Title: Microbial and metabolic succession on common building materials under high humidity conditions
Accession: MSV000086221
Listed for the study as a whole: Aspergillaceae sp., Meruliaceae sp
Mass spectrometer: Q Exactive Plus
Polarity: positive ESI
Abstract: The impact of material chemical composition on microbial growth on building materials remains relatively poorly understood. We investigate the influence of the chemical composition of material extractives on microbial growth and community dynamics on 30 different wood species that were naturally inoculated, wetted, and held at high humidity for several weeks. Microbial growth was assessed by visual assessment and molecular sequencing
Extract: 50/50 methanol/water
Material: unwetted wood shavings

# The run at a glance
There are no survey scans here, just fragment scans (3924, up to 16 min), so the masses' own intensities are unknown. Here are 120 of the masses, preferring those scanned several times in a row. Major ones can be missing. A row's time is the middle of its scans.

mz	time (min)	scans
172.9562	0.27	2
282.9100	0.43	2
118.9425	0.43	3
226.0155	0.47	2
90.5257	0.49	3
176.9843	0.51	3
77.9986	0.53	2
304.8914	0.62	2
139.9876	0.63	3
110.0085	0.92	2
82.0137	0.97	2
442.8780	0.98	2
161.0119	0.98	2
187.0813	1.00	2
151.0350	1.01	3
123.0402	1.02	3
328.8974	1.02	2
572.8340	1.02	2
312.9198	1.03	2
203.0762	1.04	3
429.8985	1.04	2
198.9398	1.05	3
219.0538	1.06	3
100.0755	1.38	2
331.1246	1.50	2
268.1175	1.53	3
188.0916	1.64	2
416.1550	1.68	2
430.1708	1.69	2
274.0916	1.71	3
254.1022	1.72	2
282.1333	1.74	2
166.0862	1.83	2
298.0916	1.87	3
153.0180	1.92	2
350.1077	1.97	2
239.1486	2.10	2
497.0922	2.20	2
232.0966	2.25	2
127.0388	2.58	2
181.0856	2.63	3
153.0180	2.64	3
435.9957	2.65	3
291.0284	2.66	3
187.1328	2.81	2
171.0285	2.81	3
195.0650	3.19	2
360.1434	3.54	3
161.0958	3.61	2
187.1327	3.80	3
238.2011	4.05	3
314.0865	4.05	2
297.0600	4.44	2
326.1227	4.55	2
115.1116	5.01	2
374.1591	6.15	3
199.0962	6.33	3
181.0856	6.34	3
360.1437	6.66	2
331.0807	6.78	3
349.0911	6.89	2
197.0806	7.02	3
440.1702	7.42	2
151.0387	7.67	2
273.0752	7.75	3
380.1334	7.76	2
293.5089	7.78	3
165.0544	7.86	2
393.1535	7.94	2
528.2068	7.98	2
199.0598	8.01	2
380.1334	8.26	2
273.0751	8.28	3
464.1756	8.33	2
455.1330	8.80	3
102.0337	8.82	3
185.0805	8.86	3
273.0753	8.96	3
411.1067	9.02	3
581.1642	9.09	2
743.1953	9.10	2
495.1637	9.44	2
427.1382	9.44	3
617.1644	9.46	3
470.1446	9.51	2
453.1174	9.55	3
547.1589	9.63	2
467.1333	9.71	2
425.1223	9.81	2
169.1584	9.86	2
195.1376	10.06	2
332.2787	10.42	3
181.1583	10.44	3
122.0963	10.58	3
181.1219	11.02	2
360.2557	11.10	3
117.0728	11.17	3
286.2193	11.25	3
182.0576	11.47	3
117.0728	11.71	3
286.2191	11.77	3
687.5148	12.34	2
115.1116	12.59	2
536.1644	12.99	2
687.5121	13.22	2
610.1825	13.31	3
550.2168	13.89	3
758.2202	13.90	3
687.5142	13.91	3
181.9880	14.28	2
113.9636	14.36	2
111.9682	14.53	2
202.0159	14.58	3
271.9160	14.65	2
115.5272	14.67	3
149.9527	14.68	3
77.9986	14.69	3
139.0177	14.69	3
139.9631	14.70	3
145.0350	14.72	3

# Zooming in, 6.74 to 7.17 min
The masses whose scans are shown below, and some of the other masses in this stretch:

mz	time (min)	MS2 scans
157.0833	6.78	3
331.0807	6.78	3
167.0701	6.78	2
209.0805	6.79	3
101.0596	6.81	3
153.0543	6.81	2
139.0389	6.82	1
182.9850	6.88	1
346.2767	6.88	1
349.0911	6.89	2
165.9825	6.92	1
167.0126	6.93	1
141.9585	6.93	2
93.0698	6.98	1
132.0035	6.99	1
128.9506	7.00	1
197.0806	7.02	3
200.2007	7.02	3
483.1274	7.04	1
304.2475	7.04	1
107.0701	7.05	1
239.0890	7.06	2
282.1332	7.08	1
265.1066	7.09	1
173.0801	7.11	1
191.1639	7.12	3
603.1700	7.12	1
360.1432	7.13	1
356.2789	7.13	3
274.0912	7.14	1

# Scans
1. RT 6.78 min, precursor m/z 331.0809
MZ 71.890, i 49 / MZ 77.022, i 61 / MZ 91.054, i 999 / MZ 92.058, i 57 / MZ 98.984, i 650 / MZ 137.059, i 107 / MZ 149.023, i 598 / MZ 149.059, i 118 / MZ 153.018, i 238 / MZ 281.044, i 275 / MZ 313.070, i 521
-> Composition C17H15O7+; not identified further. Estimated probability 1.00.
Peak formulas, by exact mass:
  77.022 C2H5O3+
  91.054 C7H7+
  137.059 C8H9O2+
  149.023 C8H5O3+
  149.059 C9H9O2+
  153.018 C7H5O4+
  281.044 C16H9O5+
  313.070 C17H13O6+ (H2O lost)

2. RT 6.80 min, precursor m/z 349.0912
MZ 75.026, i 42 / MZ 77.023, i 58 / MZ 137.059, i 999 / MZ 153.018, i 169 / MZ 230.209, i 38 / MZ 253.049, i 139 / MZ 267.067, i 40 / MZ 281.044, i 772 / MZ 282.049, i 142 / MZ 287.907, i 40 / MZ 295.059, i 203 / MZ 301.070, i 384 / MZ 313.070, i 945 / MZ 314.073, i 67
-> Likely formula C17H16O8 ([M+H]+, ion C17H17O8+). Estimated probability 0.99.
Peak formulas, by exact mass:
  77.023 C2H5O3+
  137.059 C8H9O2+
  153.018 C7H5O4+
  253.049 C15H9O4+
  281.044 C16H9O5+
  295.059 C17H11O5+ (3 H2O lost)
  301.070 C16H13O6+ (CH4O2 lost)
  313.070 C17H13O6+ (2 H2O lost)

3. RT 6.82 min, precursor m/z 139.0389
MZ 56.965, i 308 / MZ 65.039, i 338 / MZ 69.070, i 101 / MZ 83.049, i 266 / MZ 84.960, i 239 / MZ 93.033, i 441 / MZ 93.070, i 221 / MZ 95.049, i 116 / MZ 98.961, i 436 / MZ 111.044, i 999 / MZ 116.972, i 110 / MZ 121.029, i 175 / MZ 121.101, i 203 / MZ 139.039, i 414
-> Composition C7H7O3+; not identified further. Possibly formed in the source. Estimated probability 1.00.
Peak formulas, by exact mass:
  65.039 C5H5+ (C2H2O3 lost)
  83.049 C5H7O+ (C2O2 lost)
  93.033 C6H5O+ (CH2O2 lost)
  95.049 C6H7O+ (CO2 lost)
  111.044 C6H7O2+ (CO lost)
  121.029 C7H5O2+ (H2O lost)
  139.039 C7H7O3+ precursor

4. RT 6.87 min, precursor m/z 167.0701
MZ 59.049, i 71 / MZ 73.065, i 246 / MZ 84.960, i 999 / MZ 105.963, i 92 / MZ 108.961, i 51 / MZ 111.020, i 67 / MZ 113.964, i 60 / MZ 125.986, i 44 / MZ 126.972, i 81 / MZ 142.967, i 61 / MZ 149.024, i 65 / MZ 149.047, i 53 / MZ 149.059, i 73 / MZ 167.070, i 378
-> Likely formula C9H10O3 ([M+H]+, ion C9H11O3+). Much of the strong signal is not assigned to this ion.

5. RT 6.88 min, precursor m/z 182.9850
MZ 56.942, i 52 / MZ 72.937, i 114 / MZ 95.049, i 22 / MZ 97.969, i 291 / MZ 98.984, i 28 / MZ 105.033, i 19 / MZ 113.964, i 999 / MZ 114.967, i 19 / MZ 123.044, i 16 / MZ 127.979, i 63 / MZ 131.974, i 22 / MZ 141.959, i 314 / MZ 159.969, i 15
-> Reads as inorganic or metal-containing ion. Estimated probability 0.80.

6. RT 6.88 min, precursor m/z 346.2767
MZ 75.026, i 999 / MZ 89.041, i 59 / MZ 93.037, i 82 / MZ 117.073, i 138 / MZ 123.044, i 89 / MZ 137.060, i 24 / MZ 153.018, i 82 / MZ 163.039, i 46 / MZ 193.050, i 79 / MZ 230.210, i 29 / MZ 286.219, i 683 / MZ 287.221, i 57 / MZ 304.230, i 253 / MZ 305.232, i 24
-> Mass differences fit C3H6 to 304.230. Ranked ion formulas (unconfirmed): C19H40NO2S+, score 0.65. Top candidate: [M+H]+ of C19H39NO2S. Under C19H40NO2S+: fragments: 304.230 C16H34NO2S+, 286.219 C16H32NOS+, 117.073 C6H13S+, 93.037 C3H9OS+, 89.041 C4H9S+, 75.026 C3H7S+. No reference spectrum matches.

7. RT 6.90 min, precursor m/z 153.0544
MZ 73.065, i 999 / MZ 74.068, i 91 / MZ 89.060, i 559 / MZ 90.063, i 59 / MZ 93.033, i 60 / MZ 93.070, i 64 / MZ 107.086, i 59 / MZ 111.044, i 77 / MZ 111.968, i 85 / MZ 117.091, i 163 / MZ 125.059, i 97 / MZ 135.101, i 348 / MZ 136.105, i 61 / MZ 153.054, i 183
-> Composition C8H9O3+; not identified further.

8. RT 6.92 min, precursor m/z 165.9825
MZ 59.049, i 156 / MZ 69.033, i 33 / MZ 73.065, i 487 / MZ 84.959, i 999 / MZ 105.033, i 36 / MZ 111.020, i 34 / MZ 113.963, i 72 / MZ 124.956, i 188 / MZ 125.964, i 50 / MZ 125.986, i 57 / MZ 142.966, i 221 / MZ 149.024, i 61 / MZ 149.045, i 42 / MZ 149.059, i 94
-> Reads as inorganic or metal-containing ion. Estimated probability 0.80.

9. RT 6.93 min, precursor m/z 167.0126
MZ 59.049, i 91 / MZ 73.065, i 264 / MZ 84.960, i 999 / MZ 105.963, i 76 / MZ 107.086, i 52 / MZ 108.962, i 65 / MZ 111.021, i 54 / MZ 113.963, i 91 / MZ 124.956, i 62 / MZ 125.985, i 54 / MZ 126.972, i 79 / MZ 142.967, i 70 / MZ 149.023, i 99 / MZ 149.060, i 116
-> Low-mass fragments fit 59.049 C3H7O+. No formula scored well. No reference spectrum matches.

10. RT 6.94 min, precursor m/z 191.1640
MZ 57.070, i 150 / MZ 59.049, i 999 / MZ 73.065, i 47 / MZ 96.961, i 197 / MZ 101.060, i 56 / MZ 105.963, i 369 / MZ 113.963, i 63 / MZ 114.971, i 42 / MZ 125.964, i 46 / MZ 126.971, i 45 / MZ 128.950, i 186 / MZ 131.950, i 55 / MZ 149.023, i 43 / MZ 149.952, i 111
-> Likely formula C10H22O3 ([M+H]+, ion C10H23O3+). Estimated probability 0.80.
Peak formulas, by exact mass:
  57.070 C4H9+
  59.049 C3H7O+
  73.065 C4H9O+
  101.060 C5H9O2+
Candidates for C10H22O3 [M+H]+, with the chance of each:
  18% 1-(1-butoxypropan-2-yloxy)propan-2-ol, CCCCOCC(C)OCC(C)O
  5% 2-(2-butoxypropoxy)propan-1-ol, CCCCOC(C)COC(C)CO
  77% none of these

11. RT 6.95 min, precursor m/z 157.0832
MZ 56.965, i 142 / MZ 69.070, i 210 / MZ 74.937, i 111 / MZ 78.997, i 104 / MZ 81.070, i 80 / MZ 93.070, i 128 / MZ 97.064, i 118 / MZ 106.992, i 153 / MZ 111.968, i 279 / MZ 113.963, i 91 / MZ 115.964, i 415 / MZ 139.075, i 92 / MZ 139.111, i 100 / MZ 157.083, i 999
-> Composition C6H14NaO3+; not identified further. This ion alone may not settle the call. Much of the strong signal is not assigned to this ion.

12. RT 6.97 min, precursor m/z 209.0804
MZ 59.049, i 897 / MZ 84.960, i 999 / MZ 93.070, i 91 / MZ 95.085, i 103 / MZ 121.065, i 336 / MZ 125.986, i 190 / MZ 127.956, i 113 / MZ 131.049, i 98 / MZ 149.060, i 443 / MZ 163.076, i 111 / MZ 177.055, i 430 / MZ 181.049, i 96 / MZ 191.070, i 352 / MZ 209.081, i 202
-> Composition C11H13O4+; not identified further. Estimated probability 1.00.
Peak formulas, by exact mass:
  59.049 C3H7O+
  93.070 C7H9+
  95.085 C7H11+
  121.065 C8H9O+ (C3H4O3 lost)
  131.049 C9H7O+ (C2H6O3 lost)
  149.060 C9H9O2+ (C2H4O2 lost)
  163.076 C10H11O2+ (CH2O2 lost)
  177.055 C10H9O3+ (CH4O lost)
  181.049 C9H9O4+ (C2H4 lost)
  191.070 C11H11O3+ (H2O lost)
  209.081 C11H13O4+ precursor
Candidates for C11H12O4 [M+H]+, with the chance of each:
  19% Sinapaldehyde, COc1cc(C=CC=O)cc(OC)c1O
  6% Methyl ferulate, COC(=O)C=Cc1ccc(O)c(OC)c1
  75% none of these

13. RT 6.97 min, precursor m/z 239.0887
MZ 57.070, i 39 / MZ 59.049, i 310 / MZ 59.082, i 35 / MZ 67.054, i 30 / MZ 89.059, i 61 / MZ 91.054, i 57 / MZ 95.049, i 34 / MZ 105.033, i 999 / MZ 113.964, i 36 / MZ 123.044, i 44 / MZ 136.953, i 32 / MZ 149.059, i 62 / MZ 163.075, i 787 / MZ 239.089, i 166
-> Tentatively Lactone G (AA-DEG), O=C1CCCCC(=O)OCCOCCO1 (C10H16O5, [M+Na]+). This ion alone may not settle the call. Estimated probability 0.58.
Peak formulas, by exact mass:
  59.049 C3H7O+
  89.059 C4H9O2+
  91.054 C7H7+
  105.033 C7H5O+
  123.044 C7H7O2+
  149.059 C9H9O2+
  163.075 C10H11O2+
  239.089 C10H16NaO5+ precursor

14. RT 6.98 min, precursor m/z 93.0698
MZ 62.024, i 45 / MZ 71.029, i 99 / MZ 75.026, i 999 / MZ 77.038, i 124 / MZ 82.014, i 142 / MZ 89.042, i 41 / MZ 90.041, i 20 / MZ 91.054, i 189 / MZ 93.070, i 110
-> Composition C7H9+; not identified further. Much of the strong signal is not assigned to this ion.

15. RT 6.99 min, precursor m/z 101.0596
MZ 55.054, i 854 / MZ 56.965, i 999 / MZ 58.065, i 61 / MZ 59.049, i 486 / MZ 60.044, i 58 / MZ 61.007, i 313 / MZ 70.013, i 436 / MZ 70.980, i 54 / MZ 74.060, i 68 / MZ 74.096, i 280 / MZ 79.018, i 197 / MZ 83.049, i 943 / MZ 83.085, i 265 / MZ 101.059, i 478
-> Composition C5H9O2+; not identified further. Possibly formed in the source.

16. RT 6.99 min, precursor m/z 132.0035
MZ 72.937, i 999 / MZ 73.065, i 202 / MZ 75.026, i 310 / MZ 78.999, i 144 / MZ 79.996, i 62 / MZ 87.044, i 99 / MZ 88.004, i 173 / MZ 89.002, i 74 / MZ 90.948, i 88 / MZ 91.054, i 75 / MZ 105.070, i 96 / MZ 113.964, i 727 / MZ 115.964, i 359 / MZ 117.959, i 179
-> No formula scored well. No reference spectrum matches.

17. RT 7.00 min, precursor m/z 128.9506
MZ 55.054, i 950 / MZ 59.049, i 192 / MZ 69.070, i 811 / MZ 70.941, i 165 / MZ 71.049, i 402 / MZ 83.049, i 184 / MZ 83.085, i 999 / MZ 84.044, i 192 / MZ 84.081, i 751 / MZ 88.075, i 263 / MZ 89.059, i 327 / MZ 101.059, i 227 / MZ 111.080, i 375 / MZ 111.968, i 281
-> No formula scored well. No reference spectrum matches.

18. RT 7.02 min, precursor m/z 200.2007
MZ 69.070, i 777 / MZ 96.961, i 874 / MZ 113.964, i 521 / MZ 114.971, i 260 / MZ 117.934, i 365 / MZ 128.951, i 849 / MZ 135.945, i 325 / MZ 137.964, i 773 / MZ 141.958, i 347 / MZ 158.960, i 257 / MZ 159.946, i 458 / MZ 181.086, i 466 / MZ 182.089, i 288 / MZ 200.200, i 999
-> Tentative composition C12H26NO+. A better scan would help confirm this. Much of the strong signal is not assigned to this ion.

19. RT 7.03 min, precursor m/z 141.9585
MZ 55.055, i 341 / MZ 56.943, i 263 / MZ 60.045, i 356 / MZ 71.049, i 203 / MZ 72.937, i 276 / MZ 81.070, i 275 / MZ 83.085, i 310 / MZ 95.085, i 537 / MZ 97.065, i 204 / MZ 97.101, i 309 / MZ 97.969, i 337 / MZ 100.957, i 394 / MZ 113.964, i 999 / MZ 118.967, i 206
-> Probably not a sample metabolite as such: iron adduct ion, FeC3H4NO2+. Estimated probability 0.97.

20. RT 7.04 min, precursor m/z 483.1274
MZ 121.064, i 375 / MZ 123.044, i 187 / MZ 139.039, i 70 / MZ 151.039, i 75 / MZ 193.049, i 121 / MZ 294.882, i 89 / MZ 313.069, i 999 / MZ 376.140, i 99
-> Ranked ion formulas (unconfirmed): C25H23O10+, score 0.85. Under C25H23O10+: assigned ions: 313.069 C17H13O6+, 193.049 C10H9O4+, 151.039 C8H7O3+, 139.039 C7H7O3+, 123.044 C7H7O2+, 121.064 C8H9O+. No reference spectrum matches.

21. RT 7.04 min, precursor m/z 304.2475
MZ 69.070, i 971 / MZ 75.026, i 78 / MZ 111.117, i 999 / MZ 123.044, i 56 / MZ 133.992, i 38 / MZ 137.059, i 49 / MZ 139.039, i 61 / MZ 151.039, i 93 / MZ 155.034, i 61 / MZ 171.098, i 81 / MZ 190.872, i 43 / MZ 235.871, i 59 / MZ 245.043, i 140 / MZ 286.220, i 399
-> [M+NH4]+ of C16H30O4; probably 2,2,4-Trimethyl-1,3-pentadienol diisobutyrate, CC(C)C(=O)OCC(C)(C)C(OC(=O)C(C)C)C(C)C or a near isomer. Estimated probability 0.74.
Peak formulas, by exact mass:
  69.070 C5H9+
  111.117 C8H15+
  123.044 C7H7O2+
  137.059 C8H9O2+
Candidates for C16H30O4 [M+NH4]+, with the chance of each:
  42% 2,2,4-Trimethyl-1,3-pentadienol diisobutyrate, CC(C)C(=O)OCC(C)(C)C(OC(=O)C(C)C)C(C)C
  58% none of these

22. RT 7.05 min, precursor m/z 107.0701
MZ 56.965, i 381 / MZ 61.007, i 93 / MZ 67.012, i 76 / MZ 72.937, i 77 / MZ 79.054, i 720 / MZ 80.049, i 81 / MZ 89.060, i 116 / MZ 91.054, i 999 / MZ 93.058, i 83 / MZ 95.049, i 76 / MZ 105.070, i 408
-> Composition C4H11O3+; not identified further. Much of the strong signal is not assigned to this ion.

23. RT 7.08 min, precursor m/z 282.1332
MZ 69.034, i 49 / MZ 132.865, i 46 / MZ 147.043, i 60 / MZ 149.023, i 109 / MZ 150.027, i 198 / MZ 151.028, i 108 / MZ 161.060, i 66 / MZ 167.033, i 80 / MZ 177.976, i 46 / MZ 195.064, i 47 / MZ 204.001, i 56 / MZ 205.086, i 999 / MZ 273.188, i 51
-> Composition C14H20NO5+; not identified further. Estimated probability 0.93.
Peak formulas, by exact mass:
  69.034 C4H5O+
  147.043 C9H7O2+
  149.023 C8H5O3+
  161.060 C10H9O2+
  195.064 C10H11O4+ (C4H9NO lost)
  205.086 C12H13O3+ (C2H7NO2 lost)

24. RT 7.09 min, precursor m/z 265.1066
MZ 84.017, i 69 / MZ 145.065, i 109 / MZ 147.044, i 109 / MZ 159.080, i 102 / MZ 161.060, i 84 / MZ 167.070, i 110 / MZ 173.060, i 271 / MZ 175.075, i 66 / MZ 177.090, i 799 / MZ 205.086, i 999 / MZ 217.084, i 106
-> Composition C14H17O5+; not identified further. Estimated probability 0.99.
Peak formulas, by exact mass:
  145.065 C10H9O+
  147.044 C9H7O2+
  159.080 C11H11O+
  161.060 C10H9O2+
  167.070 C9H11O3+ (C5H6O2 lost)
  173.060 C11H9O2+ (C3H8O3 lost)
  175.075 C11H11O2+ (C3H6O3 lost)
  177.090 C11H13O2+ (C3H4O3 lost)
  205.086 C12H13O3+ (C2H4O2 lost)

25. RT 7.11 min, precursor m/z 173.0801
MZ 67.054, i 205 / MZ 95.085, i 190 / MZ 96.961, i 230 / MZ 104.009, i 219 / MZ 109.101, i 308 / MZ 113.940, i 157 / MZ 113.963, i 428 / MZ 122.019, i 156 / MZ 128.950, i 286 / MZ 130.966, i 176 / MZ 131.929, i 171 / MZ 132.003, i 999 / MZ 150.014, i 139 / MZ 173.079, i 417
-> Tentative composition C8H13O4+. This spectrum alone may not be enough to confirm it. Much of the strong signal is not assigned to this ion.

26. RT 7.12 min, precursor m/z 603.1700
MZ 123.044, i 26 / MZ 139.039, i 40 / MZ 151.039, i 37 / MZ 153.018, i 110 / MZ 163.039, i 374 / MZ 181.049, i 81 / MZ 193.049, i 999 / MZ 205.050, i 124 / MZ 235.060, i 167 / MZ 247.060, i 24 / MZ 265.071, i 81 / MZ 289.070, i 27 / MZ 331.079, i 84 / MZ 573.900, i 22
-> Tentative composition C29H31O14+. Estimated probability 0.81.
Peak formulas, by exact mass:
  153.018 C7H5O4+
  163.039 C9H7O3+
  181.049 C9H9O4+
  193.049 C10H9O4+
  205.050 C11H9O4+
  235.060 C12H11O5+
  265.071 C13H13O6+

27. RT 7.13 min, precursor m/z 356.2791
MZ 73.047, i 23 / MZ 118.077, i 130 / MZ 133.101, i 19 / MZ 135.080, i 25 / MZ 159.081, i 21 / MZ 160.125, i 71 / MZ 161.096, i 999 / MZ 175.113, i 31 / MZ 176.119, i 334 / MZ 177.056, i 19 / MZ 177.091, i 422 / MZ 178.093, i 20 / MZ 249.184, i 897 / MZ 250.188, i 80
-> Tentatively 1,4-bis(2-tert-butylperoxypropan-2-yl)benzene, CC(C)(C)OOC(C)(C)c1ccc(C(C)(C)OOC(C)(C)C)cc1 (C20H34O4, [M+NH4]+). Estimated probability 0.57.
Peak formulas, by exact mass:
  118.077 C9H10+•
  161.096 C11H13O+
  176.119 C12H16O+•
  177.091 C11H13O2+
Candidates for C20H34O4 [M+NH4]+, with the chance of each:
  57% 1,4-bis(2-tert-butylperoxypropan-2-yl)benzene, CC(C)(C)OOC(C)(C)c1ccc(C(C)(C)OOC(C)(C)C)cc1
  43% none of these

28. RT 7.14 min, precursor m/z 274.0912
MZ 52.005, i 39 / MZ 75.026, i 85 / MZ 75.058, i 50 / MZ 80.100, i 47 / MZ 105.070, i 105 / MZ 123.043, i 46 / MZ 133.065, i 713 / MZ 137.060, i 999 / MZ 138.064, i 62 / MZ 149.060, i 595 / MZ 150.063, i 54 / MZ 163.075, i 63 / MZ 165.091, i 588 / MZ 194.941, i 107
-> Likely formula C11H12O7 ([M+NH4]+, ion C11H16NO7+). Estimated probability 0.77.
Peak formulas, by exact mass:
  105.070 C8H9+
  123.043 C7H7O2+
  133.065 C9H9O+
  137.060 C8H9O2+
  149.060 C9H9O2+
  163.075 C10H11O2+
  165.091 C10H13O2+

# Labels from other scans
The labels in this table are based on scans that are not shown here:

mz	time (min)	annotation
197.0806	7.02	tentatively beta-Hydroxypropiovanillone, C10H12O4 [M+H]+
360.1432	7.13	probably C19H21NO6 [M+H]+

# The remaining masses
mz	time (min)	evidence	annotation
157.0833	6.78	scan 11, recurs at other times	probably C6H14NaO3+ (the spectrum may be mixed) (perhaps background, or a peak's tail)
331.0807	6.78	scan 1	C17H15O7+
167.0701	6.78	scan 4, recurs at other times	probably C9H10O3 [M+H]+ (the spectrum may be mixed) (perhaps background, or a peak's tail)
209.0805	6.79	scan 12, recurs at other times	C11H13O4+ (perhaps background, or a peak's tail)
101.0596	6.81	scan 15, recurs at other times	probably C5H9O2+ (perhaps background, or a peak's tail)
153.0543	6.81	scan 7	probably C8H9O3+
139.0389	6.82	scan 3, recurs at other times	C7H7O3+ (perhaps background, or a peak's tail)
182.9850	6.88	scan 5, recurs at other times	probably an inorganic or metal-containing ion (perhaps background, or a peak's tail)
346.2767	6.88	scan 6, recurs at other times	no label (perhaps background, or a peak's tail)
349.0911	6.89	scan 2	probably C17H16O8 [M+H]+
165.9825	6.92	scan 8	probably an inorganic or metal-containing ion
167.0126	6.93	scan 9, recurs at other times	no label (perhaps background, or a peak's tail)
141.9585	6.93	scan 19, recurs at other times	probably an iron adduct ion (perhaps background, or a peak's tail)
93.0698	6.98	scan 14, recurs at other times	probably C7H9+ (the spectrum may be mixed) (perhaps background, or a peak's tail)
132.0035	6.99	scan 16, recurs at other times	no label (perhaps background, or a peak's tail)
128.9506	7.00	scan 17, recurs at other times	no label (perhaps background, or a peak's tail)
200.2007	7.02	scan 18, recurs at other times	tentatively C12H26NO+ (the spectrum may be mixed) (perhaps background, or a peak's tail)
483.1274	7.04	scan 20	no label
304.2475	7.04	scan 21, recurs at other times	likely 2,2,4-Trimethyl-1,3-pentadienol diisobutyrate or an isomer, C16H30O4 [M+NH4]+, usually a lab contaminant (perhaps background, or a peak's tail)
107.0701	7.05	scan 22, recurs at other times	probably C4H11O3+ (the spectrum may be mixed) (perhaps background, or a peak's tail)
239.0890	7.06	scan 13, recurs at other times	tentatively Lactone G (AA-DEG), C10H16O5 [M+Na]+, usually a lab contaminant (perhaps background, or a peak's tail)
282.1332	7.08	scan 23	C14H20NO5+
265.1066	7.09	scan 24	C14H17O5+
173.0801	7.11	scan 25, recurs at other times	tentatively C8H13O4+ (the spectrum may be mixed) (perhaps background, or a peak's tail)
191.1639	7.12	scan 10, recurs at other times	probably C10H22O3 [M+H]+ (perhaps background, or a peak's tail)
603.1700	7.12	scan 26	tentatively C29H31O14+
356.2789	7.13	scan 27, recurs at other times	tentatively 1,4-bis(2-tert-butylperoxypropan-2-yl)benzene, C20H34O4 [M+NH4]+, usually a lab contaminant (perhaps background, or a peak's tail)
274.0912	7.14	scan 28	probably C11H12O7 [M+NH4]+